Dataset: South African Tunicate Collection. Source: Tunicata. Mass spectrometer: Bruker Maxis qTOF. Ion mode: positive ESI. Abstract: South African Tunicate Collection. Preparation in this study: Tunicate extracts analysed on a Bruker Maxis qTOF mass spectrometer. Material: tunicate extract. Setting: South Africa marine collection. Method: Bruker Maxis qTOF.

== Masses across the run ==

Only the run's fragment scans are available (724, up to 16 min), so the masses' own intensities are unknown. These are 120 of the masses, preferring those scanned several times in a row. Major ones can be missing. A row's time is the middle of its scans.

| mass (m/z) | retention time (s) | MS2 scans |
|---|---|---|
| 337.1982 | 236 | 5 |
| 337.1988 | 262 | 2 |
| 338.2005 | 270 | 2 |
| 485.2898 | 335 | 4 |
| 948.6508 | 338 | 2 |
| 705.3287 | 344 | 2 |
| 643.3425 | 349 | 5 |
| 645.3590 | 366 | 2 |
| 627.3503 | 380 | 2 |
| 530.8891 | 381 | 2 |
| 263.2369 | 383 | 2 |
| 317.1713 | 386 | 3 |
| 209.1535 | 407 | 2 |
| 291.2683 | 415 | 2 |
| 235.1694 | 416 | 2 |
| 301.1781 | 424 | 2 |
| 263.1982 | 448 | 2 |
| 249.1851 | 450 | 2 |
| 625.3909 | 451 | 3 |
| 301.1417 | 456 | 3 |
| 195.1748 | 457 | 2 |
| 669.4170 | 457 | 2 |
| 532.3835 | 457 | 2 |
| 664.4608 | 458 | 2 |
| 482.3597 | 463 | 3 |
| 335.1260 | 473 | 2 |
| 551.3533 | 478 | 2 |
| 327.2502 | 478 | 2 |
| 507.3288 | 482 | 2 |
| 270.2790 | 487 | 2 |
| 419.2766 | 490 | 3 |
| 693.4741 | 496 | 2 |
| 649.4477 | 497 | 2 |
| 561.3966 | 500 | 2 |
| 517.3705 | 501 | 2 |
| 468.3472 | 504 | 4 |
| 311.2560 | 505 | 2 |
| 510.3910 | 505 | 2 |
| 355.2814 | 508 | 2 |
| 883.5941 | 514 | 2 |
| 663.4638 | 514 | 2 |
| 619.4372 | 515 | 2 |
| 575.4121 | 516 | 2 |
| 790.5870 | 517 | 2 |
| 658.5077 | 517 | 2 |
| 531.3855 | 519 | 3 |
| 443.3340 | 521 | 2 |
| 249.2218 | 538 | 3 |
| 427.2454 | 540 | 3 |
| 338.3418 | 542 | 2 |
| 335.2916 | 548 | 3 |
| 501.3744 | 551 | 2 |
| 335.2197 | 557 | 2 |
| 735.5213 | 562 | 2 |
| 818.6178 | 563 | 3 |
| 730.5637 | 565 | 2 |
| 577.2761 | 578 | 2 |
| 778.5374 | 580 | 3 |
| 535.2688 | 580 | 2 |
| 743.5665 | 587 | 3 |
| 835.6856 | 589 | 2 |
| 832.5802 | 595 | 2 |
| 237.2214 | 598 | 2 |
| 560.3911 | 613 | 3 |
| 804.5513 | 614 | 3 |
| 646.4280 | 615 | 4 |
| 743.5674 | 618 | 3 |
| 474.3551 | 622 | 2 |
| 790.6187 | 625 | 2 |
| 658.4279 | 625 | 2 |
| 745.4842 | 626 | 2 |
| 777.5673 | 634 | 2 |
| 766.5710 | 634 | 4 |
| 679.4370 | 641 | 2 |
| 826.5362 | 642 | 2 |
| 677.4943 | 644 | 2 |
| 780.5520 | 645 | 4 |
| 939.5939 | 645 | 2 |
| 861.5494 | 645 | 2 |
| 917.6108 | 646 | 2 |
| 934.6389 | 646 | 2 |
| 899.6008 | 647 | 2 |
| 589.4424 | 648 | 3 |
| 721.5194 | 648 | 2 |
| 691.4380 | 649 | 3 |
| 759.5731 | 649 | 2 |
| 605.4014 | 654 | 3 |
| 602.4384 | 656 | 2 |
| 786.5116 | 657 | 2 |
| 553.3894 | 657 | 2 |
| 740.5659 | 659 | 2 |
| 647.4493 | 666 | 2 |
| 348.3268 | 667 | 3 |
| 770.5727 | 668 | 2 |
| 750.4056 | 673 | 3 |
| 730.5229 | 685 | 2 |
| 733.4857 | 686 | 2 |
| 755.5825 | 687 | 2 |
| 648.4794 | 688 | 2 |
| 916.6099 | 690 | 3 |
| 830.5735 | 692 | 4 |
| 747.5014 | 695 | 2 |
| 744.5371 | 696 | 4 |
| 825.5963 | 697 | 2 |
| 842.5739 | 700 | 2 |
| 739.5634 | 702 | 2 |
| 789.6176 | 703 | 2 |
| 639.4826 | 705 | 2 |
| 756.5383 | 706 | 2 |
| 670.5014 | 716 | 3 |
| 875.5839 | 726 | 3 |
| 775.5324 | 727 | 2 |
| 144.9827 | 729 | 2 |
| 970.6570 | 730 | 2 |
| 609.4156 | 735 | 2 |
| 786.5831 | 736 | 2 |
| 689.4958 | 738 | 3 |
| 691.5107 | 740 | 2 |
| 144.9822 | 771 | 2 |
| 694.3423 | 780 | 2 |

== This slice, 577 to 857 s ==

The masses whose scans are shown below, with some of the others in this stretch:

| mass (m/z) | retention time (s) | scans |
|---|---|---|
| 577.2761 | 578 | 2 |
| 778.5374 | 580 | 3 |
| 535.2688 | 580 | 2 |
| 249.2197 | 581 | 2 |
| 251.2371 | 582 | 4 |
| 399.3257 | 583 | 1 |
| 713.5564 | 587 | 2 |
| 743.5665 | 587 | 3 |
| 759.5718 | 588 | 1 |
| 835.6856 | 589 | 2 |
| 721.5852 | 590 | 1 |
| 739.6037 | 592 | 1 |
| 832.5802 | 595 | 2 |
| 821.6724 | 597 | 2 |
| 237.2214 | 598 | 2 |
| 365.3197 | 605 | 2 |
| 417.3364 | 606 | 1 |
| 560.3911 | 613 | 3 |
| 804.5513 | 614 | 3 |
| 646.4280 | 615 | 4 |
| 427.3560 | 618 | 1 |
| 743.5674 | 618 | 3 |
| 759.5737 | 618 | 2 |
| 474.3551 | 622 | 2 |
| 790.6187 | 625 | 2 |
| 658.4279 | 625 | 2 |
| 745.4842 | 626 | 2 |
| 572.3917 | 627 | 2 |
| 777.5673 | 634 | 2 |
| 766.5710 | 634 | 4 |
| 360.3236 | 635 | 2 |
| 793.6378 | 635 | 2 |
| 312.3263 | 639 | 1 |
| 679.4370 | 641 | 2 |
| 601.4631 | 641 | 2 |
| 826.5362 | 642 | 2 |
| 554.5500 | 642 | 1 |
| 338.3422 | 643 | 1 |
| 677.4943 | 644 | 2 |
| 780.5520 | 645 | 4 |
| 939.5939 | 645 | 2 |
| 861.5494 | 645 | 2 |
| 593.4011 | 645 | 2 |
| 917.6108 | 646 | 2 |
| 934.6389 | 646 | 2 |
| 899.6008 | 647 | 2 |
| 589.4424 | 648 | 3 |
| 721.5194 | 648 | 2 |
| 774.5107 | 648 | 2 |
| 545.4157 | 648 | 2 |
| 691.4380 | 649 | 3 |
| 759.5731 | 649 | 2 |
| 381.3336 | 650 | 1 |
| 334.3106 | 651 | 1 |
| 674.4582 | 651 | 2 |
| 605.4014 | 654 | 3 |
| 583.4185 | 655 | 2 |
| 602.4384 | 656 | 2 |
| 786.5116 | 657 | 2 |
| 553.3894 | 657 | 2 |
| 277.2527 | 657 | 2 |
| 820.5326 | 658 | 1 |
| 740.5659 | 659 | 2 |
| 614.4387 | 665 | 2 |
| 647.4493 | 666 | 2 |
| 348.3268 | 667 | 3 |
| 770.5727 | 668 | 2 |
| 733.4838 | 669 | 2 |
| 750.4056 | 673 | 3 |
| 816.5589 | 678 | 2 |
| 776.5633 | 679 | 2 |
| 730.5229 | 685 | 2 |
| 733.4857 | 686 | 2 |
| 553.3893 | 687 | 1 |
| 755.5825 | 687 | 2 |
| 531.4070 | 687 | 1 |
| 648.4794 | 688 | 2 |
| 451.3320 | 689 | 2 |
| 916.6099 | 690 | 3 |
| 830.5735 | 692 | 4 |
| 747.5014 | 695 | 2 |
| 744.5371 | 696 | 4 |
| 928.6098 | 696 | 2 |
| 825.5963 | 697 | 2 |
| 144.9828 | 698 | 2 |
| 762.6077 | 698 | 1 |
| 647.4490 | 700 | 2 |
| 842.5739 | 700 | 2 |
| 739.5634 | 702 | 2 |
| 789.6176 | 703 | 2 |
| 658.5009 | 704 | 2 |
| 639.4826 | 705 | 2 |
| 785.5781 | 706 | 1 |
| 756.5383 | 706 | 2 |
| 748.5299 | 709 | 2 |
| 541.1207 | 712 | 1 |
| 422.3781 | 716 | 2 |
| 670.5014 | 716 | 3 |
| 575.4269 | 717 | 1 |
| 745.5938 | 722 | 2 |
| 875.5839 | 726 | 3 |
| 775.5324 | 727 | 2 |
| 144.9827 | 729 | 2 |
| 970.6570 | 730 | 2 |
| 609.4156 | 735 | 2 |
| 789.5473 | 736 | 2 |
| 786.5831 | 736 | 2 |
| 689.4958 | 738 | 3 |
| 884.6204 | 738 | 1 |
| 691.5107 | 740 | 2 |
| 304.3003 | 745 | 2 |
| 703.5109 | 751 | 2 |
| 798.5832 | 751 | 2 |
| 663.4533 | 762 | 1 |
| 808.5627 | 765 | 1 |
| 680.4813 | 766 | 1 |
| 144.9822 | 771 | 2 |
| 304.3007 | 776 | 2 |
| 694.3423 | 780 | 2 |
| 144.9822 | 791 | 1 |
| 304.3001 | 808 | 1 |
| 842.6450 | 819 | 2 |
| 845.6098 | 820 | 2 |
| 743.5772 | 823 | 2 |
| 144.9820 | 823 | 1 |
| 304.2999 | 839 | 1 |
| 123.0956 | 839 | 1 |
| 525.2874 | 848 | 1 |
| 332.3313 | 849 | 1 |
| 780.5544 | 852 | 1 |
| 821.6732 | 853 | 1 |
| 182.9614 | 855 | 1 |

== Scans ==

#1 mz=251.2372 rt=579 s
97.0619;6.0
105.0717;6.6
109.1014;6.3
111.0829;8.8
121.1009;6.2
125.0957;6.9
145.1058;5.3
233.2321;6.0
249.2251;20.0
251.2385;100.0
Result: Assigned product ions: 125.0957 C8H13O+, 121.1009 C9H13+, 109.1014 C8H13+. Ion formula probably C17H31O+.

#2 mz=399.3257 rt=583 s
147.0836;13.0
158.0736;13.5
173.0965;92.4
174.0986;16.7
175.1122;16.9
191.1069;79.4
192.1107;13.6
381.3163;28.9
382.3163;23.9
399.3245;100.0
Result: Precursor loses H2O to 381.3163. Likely formula C27H42O2 ([M+H]+, ion C27H43O2+). (p = 0.81).
Ranked candidates: 0.15 CC1=C(C=CC2=CCCC3(C)C2CCC3C(C)CCCC(C)C)CC(O)CC1=O as [M+H]+ | 0.13 5alpha,8alpha-epidioxycholest-6-en-3beta-ol, CC(C)CCCC(C)C1CCC2C1(C)CCC1C23C=CC2(CC(O)CCC12C)OO3 as [M+H-H2O]+ | 0.05 CC(C)CCCC(C)C1CCC2C3=C(CCC21C)C1(C)CCC(=O)C2OC21CC3 as [M+H]+ | 0.04 CC(C)CCCC(C)C1CCC2C3C=CC4=CC(=O)CC(O)C4(C)C3CCC12C as [M+H]+ | 0.63 none of these

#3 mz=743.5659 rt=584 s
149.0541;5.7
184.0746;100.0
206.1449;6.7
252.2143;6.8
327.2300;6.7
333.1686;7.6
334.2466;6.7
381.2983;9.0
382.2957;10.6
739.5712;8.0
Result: A weak lead: SM 36:3;O3, C41H79N2O7P, [M+H]+. (p = 0.53)

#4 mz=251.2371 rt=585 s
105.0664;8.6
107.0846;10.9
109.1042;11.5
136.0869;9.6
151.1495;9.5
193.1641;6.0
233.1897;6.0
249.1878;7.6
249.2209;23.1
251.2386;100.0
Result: Ion formula probably C17H31O+.

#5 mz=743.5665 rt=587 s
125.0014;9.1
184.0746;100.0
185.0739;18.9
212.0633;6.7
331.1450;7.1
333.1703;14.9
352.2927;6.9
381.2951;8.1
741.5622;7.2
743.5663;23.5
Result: Ion formula probably C39H81N2NaO7P+. Another ion of the same compound would help confirm this. (p = 0.71)

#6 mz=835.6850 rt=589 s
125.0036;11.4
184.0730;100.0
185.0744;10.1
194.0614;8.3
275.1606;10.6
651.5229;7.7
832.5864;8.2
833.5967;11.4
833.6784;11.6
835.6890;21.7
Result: Assigned product ions: 275.1606 C12H23N2O5+, 194.0614 C13H8NO+, 184.0730 C5H15NO4P+. A weak lead: PC 38:0, C46H92NO8P, [M+NH4]+. (p = 0.53)

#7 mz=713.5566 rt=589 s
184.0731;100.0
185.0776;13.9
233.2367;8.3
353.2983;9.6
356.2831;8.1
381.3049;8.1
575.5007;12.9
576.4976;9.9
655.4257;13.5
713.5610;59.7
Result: Ion formula probably C40H78N2O6P+. (p = 0.62)

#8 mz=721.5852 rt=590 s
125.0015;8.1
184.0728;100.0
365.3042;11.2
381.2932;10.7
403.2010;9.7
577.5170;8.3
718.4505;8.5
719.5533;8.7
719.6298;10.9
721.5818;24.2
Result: Likely formula C39H78NO7P ([M+NH4]+, ion C39H82N2O7P+). (p = 0.73)

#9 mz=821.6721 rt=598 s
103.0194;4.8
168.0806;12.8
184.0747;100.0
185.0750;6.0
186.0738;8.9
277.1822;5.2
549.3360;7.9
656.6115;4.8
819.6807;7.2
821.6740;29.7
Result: Ion formula probably C45H94N2O8P+. (p = 0.62)

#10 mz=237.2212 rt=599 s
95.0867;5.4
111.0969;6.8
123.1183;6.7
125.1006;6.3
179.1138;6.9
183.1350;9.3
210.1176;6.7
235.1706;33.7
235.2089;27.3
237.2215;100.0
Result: Ion formula probably C16H29O+. This scan alone may not settle the call.

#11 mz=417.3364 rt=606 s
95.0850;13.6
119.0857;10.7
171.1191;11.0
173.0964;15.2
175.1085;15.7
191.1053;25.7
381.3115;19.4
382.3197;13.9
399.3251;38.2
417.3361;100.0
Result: Precursor loses H2O to 399.3251. Assigned product ions: 399.3251 C27H43O2+, 173.0964 C12H13O+, 119.0857 C9H11+, 95.0850 C7H11+. Ion formula C27H45O3+; adduct and structure open.

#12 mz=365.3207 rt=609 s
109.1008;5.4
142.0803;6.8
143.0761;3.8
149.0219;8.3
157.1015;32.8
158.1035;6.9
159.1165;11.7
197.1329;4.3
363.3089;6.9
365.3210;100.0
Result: Ion formula probably C27H41+. Another ion of the same compound would help confirm this. (p = 0.73)

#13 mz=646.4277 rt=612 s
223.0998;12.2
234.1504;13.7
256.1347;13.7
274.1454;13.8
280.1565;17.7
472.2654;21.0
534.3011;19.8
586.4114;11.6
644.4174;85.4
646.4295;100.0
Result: Precursor loses C2H4O2 to 586.4114. Ion formula probably C35H61NNaO8+. This scan alone may not settle the call. (p = 0.62)

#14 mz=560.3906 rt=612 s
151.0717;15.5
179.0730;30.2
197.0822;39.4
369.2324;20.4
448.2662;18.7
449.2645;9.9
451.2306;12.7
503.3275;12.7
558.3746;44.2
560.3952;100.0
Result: Ion formula probably C31H55NNaO6+. This scan alone may not settle the call.

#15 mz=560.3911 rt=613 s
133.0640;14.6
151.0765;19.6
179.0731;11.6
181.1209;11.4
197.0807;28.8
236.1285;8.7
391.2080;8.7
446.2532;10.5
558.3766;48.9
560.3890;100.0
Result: Ion formula probably C31H55NNaO6+. This scan alone may not settle the call. (p = 0.66)

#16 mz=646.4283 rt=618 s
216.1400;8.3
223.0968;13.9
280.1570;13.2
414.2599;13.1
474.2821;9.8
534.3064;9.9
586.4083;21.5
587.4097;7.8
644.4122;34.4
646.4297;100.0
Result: Precursor loses C2H4O2 to 586.4083. Ion formula probably C35H61NNaO8+. This scan alone may not settle the call. (p = 0.73)

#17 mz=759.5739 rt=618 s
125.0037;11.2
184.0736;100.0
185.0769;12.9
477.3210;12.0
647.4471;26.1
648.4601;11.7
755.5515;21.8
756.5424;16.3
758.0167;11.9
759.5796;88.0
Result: A weak lead: PC 34:2, C42H80NO8P, [M+H]+. The selected precursor is its M+1 isotope peak. (p = 0.51)

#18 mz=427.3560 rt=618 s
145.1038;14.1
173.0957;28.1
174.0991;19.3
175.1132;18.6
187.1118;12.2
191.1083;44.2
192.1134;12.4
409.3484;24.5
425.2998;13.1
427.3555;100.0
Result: Peaks explained: 409.3484 C29H45O+, 191.1083 C12H15O2+, 187.1118 C13H15O+, 175.1132 C12H15O+, 173.0957 C12H13O+. Likely formula C29H46O2 ([M+H]+, ion C29H47O2+). (p = 0.92).
Ranked candidates for C29H46O2 [M+H]+: 0.31 CCC(CCC(C)C1CCC2C3=C(CCC21C)C1(C)CCC(O)CC1=CC3=O)C(C)C | 0.69 none of these

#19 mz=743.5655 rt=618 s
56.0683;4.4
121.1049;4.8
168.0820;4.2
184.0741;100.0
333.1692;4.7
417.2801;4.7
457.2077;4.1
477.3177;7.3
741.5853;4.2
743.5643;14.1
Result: A weak lead: SM 36:3;O3, C41H79N2O7P, [M+H]+. (p = 0.53)

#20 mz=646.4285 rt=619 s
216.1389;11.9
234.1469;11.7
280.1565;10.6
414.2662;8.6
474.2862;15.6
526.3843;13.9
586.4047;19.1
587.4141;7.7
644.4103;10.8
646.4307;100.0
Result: Likely formula C35H61NO8 ([M+Na]+, ion C35H61NNaO8+). This scan alone may not settle the call. (p = 0.71)

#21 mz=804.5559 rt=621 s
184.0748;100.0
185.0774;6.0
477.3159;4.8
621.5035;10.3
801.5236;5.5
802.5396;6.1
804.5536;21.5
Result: Fragments are those of a phosphatidylcholine. Mass fits PC 38:7, C46H78NO8P, as [M+H]+.

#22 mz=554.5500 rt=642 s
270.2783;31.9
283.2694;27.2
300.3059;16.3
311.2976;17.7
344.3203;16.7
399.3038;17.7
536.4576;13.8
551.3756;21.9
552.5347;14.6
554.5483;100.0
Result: Assigned product ions: 311.2976 C20H39O2+, 270.2783 C17H36NO+. Ion formula probably C35H72NO3+.

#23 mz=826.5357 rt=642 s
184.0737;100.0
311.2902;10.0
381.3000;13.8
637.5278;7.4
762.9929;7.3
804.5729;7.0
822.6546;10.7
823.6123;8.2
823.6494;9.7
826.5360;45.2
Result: Fragments: 381.3000 C23H41O4+, 184.0737 C5H15NO4P+. Level 3: PC 40:10 | C48H76NO8P | [M+H]+. Sum composition; the individual chains are not resolved.

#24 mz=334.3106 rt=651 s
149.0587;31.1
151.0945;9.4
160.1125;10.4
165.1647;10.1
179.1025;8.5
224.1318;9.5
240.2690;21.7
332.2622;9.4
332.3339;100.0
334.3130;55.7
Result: Low-mass fragments fit 165.1647 C12H21+.

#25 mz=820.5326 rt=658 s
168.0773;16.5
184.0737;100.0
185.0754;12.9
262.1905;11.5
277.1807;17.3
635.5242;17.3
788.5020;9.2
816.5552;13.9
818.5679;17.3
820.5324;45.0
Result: Ion formula probably C42H79NO12P+. (p = 0.58)

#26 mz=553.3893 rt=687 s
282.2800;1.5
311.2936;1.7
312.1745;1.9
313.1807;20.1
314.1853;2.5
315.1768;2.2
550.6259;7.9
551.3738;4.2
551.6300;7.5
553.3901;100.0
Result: Fragments: 313.1807 C15H30NaO3S+, 311.2936 C20H39O2+. Ion formula probably C30H58NaO5S+.

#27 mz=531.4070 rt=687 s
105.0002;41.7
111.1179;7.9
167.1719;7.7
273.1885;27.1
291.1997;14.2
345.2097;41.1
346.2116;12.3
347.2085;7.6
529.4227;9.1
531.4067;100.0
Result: Peaks explained: 345.2097 C18H33O4S+, 273.1885 C15H29O2S+, 105.0002 C3H5O2S+. [M+H]+ of C30H58O5S; probably CCCCCCCCCCCCOC(=O)CCSCCC(=O)OCCCCCCC(O)CCCCC or a near isomer. (p = 0.79)

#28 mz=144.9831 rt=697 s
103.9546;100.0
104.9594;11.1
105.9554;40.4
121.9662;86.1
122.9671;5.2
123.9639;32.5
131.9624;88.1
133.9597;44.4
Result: Reads as inorganic or metal-containing ion. (p = 0.80)

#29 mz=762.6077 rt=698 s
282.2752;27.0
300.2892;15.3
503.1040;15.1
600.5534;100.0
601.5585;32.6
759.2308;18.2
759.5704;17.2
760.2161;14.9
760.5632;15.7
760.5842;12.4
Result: Precursor loses C6H10O5 to 600.5534. Fragments: 600.5534 C36H74NO5+, 300.2892 C18H38NO2+. Probably HexCer 36:0;O4, C42H83NO10, as [M+H]+.

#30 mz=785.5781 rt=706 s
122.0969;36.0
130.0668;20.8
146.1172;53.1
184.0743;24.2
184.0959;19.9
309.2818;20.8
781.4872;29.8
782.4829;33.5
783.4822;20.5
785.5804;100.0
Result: Low-mass fragments fit 122.0969 C8H12N+.

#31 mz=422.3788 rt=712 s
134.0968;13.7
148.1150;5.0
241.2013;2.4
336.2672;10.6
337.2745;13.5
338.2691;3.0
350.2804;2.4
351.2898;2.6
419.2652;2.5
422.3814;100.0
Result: Low-mass fragments fit 134.0968 C9H12N+. Candidate ion formulas, none certain: C30H48N+, score 0.44.

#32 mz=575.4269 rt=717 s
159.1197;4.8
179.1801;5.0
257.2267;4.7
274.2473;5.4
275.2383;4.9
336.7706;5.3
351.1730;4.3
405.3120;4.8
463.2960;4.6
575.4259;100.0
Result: Ion formula probably C33H60NaO6+. This scan alone may not settle the call.

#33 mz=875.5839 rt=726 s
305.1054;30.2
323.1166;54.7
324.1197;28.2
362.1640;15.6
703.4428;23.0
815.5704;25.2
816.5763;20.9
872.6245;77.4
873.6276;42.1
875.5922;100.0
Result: Ion formula probably C48H84NaO12+.

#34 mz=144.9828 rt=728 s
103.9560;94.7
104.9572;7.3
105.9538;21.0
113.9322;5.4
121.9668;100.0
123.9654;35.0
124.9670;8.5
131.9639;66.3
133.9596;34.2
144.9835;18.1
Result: Reads as inorganic or metal-containing ion. (p = 0.80)

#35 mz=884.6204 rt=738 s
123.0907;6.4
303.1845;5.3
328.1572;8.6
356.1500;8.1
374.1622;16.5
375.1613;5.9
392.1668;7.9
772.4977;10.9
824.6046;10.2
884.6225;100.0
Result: Precursor loses C2H4O2 to 824.6046.

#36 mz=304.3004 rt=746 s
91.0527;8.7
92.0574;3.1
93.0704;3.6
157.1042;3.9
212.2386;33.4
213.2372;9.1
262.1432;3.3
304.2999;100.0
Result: Ion formula C21H38N+; adduct and structure open. (p = 0.97) Likely class: Benzene and substituted derivatives. This scan alone may not settle the call.

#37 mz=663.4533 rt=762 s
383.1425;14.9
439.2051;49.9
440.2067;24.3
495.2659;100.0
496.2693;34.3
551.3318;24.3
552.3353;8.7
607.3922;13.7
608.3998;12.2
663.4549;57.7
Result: C42H63O4P, seen as [M+H]+. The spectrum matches Tris(2,4-di-tert-butylphenyl)phosphate, CC(C)(C)c1ccc(OP(=O)(Oc2ccc(C(C)(C)C)cc2C(C)(C)C)Oc2ccc(C(C)(C)C)cc2C(C)(C)C)c(C(C)(C)C)c1 (MSI level 2). No standard was run, so an isomer is possible.

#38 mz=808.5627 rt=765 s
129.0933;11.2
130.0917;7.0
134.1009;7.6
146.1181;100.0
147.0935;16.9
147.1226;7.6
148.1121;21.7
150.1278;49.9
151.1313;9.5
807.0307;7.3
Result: Low-mass fragments fit 150.1278 C10H16N+, 148.1121 C10H14N+.

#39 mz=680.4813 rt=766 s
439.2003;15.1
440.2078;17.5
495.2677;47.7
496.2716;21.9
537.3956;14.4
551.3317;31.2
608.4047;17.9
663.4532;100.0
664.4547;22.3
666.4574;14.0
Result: Elutes with scan 37, and together they fit one molecule, C42H63O4P, as [M+H]+ there and [M+NH4]+ here. Precursor loses NH3 to 663.4532. Likely Tris(2,4-di-tert-butylphenyl)phosphate, CC(C)(C)c1ccc(OP(=O)(Oc2ccc(C(C)(C)C)cc2C(C)(C)C)Oc2ccc(C(C)(C)C)cc2C(C)(C)C)c(C(C)(C)C)c1 (C42H63O4P, [M+NH4]+). (p = 0.82).
Ranked candidates for C42H63O4P [M+NH4]+: 0.82 Tris(2,4-di-tert-butylphenyl)phosphate, CC(C)(C)c1ccc(OP(=O)(Oc2ccc(C(C)(C)C)cc2C(C)(C)C)Oc2ccc(C(C)(C)C)cc2C(C)(C)C)c(C(C)(C)C)c1 | 0.18 none of these

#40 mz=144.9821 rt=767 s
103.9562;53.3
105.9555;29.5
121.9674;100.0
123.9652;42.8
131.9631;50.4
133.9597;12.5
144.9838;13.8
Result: Reads as inorganic or metal-containing ion. (p = 0.80)

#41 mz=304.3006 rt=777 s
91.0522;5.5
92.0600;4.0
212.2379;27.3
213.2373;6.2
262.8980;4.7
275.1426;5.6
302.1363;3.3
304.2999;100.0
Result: Ion formula C21H38N+; adduct and structure open. This scan alone may not settle the call.

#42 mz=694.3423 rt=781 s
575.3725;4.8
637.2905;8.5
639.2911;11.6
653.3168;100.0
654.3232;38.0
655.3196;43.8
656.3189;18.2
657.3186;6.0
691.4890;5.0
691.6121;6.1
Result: Candidate ion formulas, none certain: C35H52NO13+, score 0.15.

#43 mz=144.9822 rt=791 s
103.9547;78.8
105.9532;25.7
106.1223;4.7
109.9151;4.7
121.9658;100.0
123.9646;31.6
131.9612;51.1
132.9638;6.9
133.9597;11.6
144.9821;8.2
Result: Reads as inorganic or metal-containing ion. (p = 0.80)

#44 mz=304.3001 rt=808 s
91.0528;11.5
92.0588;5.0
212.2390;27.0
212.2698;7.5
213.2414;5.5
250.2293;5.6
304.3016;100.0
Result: [M]+ of C21H38N; probably Benzododecinium, CCCCCCCCCCCC[N+](C)(C)Cc1ccccc1 or a near isomer.

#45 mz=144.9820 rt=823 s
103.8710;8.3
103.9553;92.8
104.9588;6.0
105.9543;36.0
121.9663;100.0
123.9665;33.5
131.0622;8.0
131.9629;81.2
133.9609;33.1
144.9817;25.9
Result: Reads as inorganic or metal-containing ion. (p = 0.80)

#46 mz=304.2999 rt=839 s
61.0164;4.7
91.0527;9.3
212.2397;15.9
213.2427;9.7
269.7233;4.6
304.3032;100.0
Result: Ion formula C21H38N+; adduct and structure open. This scan alone may not settle the call.

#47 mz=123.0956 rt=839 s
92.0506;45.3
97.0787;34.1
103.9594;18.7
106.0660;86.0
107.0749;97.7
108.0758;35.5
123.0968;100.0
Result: Unknown.

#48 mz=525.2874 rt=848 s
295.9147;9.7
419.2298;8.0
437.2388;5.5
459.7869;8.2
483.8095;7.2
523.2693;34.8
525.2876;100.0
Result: Candidate ion formulas, none certain: C22H46NaO12+, score 0.21.

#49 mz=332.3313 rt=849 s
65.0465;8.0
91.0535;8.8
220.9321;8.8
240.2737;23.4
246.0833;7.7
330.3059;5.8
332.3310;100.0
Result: Ion formula C23H42N+; adduct and structure open.

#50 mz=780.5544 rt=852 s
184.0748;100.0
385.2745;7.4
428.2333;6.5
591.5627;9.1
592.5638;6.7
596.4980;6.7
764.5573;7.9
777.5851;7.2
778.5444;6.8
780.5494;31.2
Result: Likely formula C44H78NO8P ([M+H]+, ion C44H79NO8P+). (p = 1.00)

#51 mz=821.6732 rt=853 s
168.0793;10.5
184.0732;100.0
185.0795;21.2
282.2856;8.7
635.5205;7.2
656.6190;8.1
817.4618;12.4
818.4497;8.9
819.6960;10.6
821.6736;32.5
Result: Ion formula probably C45H94N2O8P+. (p = 0.79)

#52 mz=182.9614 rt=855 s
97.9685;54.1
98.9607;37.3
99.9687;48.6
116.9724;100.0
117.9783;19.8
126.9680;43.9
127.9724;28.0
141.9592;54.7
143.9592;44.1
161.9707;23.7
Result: Reads as inorganic or metal-containing ion. (p = 0.80)

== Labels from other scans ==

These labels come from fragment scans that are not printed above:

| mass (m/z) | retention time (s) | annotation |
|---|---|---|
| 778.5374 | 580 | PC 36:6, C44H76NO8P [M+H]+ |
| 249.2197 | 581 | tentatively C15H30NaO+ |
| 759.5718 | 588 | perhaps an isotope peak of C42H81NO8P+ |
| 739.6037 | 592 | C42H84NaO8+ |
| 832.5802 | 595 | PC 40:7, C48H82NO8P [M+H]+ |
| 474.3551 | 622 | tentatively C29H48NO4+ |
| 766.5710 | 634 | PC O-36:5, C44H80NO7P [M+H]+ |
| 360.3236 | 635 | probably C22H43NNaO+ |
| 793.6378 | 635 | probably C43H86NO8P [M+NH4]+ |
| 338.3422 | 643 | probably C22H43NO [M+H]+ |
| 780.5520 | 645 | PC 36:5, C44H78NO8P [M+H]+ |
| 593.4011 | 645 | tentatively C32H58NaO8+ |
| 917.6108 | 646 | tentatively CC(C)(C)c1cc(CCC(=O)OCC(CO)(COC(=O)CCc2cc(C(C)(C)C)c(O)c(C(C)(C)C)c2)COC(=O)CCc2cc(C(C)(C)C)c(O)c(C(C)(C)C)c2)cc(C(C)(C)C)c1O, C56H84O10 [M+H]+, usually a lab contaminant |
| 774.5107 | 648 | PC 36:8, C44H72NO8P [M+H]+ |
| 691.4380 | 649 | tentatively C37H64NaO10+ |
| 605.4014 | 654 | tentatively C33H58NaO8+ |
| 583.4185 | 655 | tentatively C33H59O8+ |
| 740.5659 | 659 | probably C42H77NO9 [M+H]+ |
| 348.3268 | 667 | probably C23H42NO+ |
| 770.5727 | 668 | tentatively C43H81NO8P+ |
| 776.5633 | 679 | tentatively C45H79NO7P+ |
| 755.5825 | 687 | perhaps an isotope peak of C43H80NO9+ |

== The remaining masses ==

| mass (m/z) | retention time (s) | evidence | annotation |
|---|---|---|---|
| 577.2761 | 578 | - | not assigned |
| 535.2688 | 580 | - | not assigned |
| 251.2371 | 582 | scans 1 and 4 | tentatively C17H31O+ |
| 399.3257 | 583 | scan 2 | probably C27H42O2 [M+H]+ |
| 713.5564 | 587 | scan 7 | tentatively C40H78N2O6P+ |
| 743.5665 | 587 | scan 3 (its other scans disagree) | tentatively SM 36:3;O3, C41H79N2O7P [M+H]+ |
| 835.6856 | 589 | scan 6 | tentatively PC 38:0, C46H92NO8P [M+NH4]+ |
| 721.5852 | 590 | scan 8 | probably C39H78NO7P [M+NH4]+ |
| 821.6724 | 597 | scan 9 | tentatively C45H94N2O8P+ |
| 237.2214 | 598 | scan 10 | tentatively C16H29O+ |
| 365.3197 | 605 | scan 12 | tentatively C27H41+ |
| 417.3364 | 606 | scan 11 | probably C27H45O3+ |
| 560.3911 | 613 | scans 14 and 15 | tentatively C31H55NNaO6+ |
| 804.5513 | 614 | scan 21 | PC 38:7, C46H78NO8P [M+H]+ |
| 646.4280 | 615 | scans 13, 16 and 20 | probably C35H61NO8 [M+Na]+ |
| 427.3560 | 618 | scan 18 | probably C29H46O2 [M+H]+ |
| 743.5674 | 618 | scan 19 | tentatively SM 36:3;O3, C41H79N2O7P [M+H]+ |
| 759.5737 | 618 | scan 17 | perhaps an isotope peak of C42H81NO8P+ |
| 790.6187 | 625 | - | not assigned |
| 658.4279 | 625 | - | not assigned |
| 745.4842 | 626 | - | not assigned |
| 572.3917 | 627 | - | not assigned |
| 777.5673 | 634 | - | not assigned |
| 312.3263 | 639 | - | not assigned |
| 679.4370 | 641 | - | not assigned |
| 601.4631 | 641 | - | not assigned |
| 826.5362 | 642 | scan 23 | PC 40:10, C48H76NO8P [M+H]+ |
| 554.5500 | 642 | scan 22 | tentatively C35H72NO3+ |
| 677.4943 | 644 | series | probably a PEG-type polymer or detergent, one of a series 44.026 Da apart in neutral mass |
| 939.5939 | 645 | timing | probably [M+Na]+ of the molecule that gives 917.6108 (C56H84O10), usually a lab contaminant |
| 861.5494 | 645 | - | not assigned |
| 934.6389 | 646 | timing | probably [M+NH4]+ of the molecule that gives 917.6108 (C56H84O10), usually a lab contaminant |
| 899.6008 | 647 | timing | probably [M+H-H2O]+ of the molecule that gives 917.6108 (C56H84O10), usually a lab contaminant |
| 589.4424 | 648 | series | probably a PEG-type polymer or detergent, one of a series 44.026 Da apart in neutral mass |
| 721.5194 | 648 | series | probably a PEG-type polymer or detergent, one of a series 44.026 Da apart in neutral mass |
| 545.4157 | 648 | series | probably a PEG-type polymer or detergent, one of a series 44.026 Da apart in neutral mass |
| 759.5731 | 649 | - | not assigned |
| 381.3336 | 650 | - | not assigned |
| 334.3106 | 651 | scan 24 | not assigned |
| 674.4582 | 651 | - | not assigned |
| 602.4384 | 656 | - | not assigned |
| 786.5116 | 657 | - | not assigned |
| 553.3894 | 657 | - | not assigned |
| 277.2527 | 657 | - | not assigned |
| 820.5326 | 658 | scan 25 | tentatively C42H79NO12P+ |
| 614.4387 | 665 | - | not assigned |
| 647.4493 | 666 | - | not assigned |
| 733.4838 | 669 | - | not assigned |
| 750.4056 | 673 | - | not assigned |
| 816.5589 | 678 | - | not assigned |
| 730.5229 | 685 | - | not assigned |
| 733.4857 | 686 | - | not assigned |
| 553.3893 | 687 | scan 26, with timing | probably [M+Na]+ of the molecule that gives 531.4070 (likely CCCCCCCCCCCCOC(=O)CCSCCC(=O)OCCCCCCC(O)CCCCC or an isomer), usually a lab contaminant |
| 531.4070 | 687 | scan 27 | likely CCCCCCCCCCCCOC(=O)CCSCCC(=O)OCCCCCCC(O)CCCCC or an isomer, C30H58O5S [M+H]+, usually a lab contaminant |
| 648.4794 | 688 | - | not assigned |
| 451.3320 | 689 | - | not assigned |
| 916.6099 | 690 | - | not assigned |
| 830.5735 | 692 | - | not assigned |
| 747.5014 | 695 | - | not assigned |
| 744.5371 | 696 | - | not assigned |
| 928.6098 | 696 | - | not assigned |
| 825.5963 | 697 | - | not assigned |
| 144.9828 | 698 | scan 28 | probably an inorganic or metal-containing ion |
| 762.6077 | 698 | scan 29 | likely HexCer 36:0;O4, C42H83NO10 [M+H]+ |
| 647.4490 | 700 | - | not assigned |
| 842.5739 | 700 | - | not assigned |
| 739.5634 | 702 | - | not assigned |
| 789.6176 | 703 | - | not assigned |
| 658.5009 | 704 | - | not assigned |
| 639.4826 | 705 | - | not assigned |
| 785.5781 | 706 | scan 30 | not assigned |
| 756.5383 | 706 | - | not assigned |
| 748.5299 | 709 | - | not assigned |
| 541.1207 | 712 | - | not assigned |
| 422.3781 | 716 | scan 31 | not assigned |
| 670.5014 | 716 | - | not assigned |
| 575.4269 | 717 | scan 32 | tentatively C33H60NaO6+ |
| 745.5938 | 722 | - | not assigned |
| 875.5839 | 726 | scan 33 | tentatively C48H84NaO12+ |
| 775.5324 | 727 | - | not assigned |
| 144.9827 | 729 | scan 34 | probably an inorganic or metal-containing ion |
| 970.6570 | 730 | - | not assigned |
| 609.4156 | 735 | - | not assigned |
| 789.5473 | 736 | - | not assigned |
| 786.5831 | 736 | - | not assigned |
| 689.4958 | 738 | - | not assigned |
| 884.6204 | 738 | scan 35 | not assigned |
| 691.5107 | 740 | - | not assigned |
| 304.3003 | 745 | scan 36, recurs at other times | probably C21H38N+ (perhaps background, or a peak's tail) |
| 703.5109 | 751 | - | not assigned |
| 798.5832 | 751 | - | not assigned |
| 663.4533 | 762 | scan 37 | putatively Tris(2,4-di-tert-butylphenyl)phosphate, C42H63O4P [M+H]+, usually a lab contaminant |
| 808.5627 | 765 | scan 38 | not assigned |
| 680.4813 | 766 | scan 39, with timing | probably [M+NH4]+ of the molecule that gives 663.4533 (putatively Tris(2,4-di-tert-butylphenyl)phosphate), usually a lab contaminant |
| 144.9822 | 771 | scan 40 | probably an inorganic or metal-containing ion |
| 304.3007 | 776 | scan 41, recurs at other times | probably C21H38N+ (perhaps background, or a peak's tail) |
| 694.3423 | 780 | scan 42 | not assigned |
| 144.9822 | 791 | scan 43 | probably an inorganic or metal-containing ion |
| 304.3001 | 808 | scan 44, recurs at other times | likely Benzododecinium or an isomer, C21H38N [M]+, usually a lab contaminant (perhaps background, or a peak's tail) |
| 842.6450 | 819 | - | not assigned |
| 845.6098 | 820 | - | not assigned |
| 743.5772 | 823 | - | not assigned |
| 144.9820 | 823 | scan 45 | probably an inorganic or metal-containing ion |
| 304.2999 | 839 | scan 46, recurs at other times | probably C21H38N+ (perhaps background, or a peak's tail) |
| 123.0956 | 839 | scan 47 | not assigned |
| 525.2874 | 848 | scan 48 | not assigned |
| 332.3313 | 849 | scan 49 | probably C23H42N+ |
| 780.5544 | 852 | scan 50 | probably C44H78NO8P [M+H]+ |
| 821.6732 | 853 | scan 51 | tentatively C45H94N2O8P+ |
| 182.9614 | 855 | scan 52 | probably an inorganic or metal-containing ion |

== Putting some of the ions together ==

- At 646 s, 4 masses probably come from one molecule, tentatively CC(C)(C)c1cc(CCC(=O)OCC(CO)(COC(=O)CCc2cc(C(C)(C)C)c(O)c(C(C)(C)C)c2)COC(=O)CCc2cc(C(C)(C)C)c(O)c(C(C)(C)C)c2)cc(C(C)(C)C)c1O (C56H84O10), usually a lab contaminant: 917.6108 [M+H]+, 939.5939 [M+Na]+, 934.6389 [M+NH4]+ and 899.6008 [M+H-H2O]+.
- At 687 s, 2 masses probably come from one molecule, likely CCCCCCCCCCCCOC(=O)CCSCCC(=O)OCCCCCCC(O)CCCCC or an isomer (C30H58O5S), usually a lab contaminant: 531.4070 [M+H]+ and 553.3893 [M+Na]+.
- At 762 s, 2 masses probably come from one molecule, putatively Tris(2,4-di-tert-butylphenyl)phosphate (C42H63O4P), usually a lab contaminant: 663.4533 [M+H]+ and 680.4813 [M+NH4]+.